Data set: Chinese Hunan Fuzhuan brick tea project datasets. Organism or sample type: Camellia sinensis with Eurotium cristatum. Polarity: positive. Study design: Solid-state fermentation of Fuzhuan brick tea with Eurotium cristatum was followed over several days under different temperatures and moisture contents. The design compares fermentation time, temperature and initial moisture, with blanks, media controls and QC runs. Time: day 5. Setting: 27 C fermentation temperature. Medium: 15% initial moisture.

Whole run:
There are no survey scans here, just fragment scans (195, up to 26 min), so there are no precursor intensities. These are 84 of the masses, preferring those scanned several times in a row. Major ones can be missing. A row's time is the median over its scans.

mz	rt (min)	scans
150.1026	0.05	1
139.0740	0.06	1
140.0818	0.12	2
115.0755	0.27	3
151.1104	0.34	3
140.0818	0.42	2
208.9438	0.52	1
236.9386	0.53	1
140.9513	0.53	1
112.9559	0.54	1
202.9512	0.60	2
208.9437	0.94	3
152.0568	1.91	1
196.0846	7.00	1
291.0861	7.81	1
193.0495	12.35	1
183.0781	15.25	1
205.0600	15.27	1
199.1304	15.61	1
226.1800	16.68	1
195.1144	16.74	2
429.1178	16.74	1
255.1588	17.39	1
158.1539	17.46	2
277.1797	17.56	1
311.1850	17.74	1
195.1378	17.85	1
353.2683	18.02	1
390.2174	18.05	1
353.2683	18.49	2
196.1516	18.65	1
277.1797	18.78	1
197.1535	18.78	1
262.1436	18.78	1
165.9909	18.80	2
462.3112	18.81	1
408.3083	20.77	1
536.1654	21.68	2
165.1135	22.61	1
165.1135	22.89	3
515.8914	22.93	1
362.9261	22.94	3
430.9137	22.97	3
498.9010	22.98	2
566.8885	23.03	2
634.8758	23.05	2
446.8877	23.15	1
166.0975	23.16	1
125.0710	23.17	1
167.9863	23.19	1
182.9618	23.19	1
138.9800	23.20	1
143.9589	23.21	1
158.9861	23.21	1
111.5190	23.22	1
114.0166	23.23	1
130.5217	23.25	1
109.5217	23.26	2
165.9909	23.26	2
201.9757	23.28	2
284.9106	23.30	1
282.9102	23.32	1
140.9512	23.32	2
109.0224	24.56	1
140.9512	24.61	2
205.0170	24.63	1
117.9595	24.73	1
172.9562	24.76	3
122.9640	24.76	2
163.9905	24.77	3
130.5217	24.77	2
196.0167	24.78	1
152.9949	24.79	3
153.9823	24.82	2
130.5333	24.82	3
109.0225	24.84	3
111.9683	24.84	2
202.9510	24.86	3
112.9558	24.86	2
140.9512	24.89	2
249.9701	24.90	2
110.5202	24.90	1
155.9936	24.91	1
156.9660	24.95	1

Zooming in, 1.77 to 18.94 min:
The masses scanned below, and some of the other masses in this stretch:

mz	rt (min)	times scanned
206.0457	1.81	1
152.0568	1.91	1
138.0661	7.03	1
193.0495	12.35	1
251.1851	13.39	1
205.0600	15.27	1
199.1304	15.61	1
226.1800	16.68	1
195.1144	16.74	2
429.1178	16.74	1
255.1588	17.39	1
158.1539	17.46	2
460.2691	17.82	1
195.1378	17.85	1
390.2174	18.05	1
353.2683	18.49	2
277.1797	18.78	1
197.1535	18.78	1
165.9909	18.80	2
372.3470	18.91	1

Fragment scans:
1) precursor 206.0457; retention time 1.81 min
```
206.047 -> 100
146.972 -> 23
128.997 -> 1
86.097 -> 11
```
Likely formula C5H13NO4S ([M+Na]+, ion C5H13NNaO4S+).
Peak assignments:
m/z 206.047 precursor
m/z 146.972 C2H4NaO4S+ (C3H9N lost)
m/z 86.097 C5H12N+ (HNaO4S lost)
Chance of each structure for C5H13NO4S [M+Na]+:
choline sulfate, C[N+](C)(C)CCOS(=O)(=O)[O-], p=0.39
other, p=0.61

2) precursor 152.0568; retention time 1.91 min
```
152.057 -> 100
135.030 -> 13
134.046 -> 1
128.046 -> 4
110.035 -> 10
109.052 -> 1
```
[M+H]+ of guanine (C5H5N5O); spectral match. [nH]1c(N)nc(=O)c2[nH]cnc12.
Peak assignments:
m/z 152.057 precursor
m/z 135.030 C5H3N4O+ (NH3 lost)
m/z 134.046 C5H4N5+ (H2O lost)
m/z 110.035 C4H4N3O+ (CH2N2 lost)
m/z 109.052 C4H5N4+ (HNCO lost)

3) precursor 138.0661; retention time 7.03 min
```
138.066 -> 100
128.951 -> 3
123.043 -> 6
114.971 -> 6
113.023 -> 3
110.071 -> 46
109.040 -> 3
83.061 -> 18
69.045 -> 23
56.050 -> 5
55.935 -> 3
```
Ion formula C6H8N3O+; adduct and structure open.
Peak assignments:
m/z 138.066 precursor
m/z 123.043 C5H5N3O+•
m/z 110.071 C5H8N3+ (CO lost)
m/z 109.040 C5H5N2O+ (CH3N lost)
m/z 83.061 C4H7N2+ (C2HNO lost)
m/z 69.045 C3H5N2+ (C3H3NO lost)
m/z 56.050 C3H6N+ (C3H2N2O lost)

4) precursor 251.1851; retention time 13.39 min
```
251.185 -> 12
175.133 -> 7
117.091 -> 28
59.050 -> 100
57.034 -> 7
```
Likely formula C12H26O5 ([M+H]+, ion C12H27O5+).
Peak assignments:
m/z 251.185 precursor
m/z 175.133 C9H19O3+ (C3H8O2 lost)
m/z 117.091 C6H13O2+ (C6H14O3 lost)
m/z 59.050 C3H7O+ (C9H20O4 lost)
m/z 57.034 C3H5O+
Chance of each structure for C12H26O5 [M+H]+:
Tetrapropylene glycol, CC(O)COC(C)COC(C)COC(C)CO, p=0.54
CC(O)COCC(C)OC(C)COCC(C)O, p=0.07
1-[2-[2-(2-hydroxypropoxy)propoxy]propoxy]propan-2-ol, CC(O)COCC(C)OCC(C)OCC(C)O, p=0.06
3-[3-[3-(3-hydroxypropoxy)propoxy]propoxy]propan-1-ol, OCCCOCCCOCCCOCCCO, p=0.04
other, p=0.29

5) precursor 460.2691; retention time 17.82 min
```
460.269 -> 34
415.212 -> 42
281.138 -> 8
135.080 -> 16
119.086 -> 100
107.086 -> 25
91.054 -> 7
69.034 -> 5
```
Level 4: C26H38NO6+.
Peak assignments:
m/z 460.269 precursor
m/z 415.212 C24H31O6+ (C2H7N lost)
m/z 281.138 C15H21O5+ (C11H17NO lost)
m/z 135.080 C9H11O+
m/z 119.086 C9H11+
m/z 107.086 C8H11+
m/z 91.054 C7H7+
m/z 69.034 C4H5O+

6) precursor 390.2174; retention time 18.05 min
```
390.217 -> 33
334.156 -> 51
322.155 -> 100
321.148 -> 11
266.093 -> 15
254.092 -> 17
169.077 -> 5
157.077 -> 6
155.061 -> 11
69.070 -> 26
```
Likely formula C24H27N3O2 ([M+H]+, ion C24H28N3O2+).
Peak assignments:
m/z 390.217 precursor
m/z 334.156 C20H20N3O2+ (C4H8 lost)
m/z 322.155 C19H20N3O2+ (C5H8 lost)
m/z 321.148 C19H19N3O2+•
m/z 266.093 C15H12N3O2+ (C9H16 lost)
m/z 254.092 C14H12N3O2+ (C10H16 lost)
m/z 169.077 C11H9N2+
m/z 157.077 C10H9N2+
m/z 155.061 C10H7N2+
m/z 69.070 C5H9+
Chance of each structure for C24H27N3O2 [M+H]+:
C=CC(C)(C)c1[nH]c2c(CC=C(C)C)cccc2c1C=c1nc(O)c(=C)[nH]c1=O, p=0.11
C=CC(C)(C)c1[nH]c2ccc(CC=C(C)C)cc2c1C=c1nc(O)c(=C)[nH]c1=O, p=0.05
other, p=0.84

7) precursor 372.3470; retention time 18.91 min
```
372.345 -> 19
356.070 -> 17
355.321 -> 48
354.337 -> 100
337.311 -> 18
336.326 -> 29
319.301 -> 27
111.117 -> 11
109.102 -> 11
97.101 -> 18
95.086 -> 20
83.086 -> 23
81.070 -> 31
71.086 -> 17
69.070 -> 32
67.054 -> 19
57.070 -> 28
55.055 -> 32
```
Likely formula C22H45NO3 ([M+H]+, ion C22H46NO3+).
Peak assignments:
m/z 372.345 precursor
m/z 355.321 C22H43O3+ (NH3 lost)
m/z 354.337 C22H44NO2+ (H2O lost)
m/z 337.311 C22H41O2+ (H2O + NH3 lost)
m/z 336.326 C22H42NO+ (2 H2O lost)
m/z 319.301 C22H39O+ (2 H2O + NH3 lost)
m/z 111.117 C8H15+
m/z 109.102 C8H13+
m/z 97.101 C7H13+
m/z 95.086 C7H11+
m/z 83.086 C6H11+
m/z 81.070 C6H9+
m/z 71.086 C5H11+
m/z 69.070 C5H9+
m/z 67.054 C5H7+
m/z 57.070 C4H9+
m/z 55.055 C4H7+

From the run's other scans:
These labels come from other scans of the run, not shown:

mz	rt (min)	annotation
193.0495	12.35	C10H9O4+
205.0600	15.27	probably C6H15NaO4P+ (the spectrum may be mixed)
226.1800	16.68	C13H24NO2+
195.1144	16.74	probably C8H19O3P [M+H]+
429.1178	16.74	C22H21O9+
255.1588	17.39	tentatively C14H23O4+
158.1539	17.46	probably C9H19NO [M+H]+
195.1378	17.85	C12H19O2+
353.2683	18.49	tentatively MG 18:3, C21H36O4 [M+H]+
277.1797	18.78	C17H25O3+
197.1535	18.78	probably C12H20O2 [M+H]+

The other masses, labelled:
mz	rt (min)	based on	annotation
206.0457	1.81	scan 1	probably C5H13NO4S [M+Na]+
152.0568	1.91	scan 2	putatively guanine, C5H5N5O [M+H]+
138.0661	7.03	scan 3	C6H8N3O+
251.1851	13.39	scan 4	probably C12H26O5 [M+H]+
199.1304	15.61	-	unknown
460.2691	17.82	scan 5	C26H38NO6+
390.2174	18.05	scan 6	probably C24H27N3O2 [M+H]+
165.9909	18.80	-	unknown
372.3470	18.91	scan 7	probably C22H45NO3 [M+H]+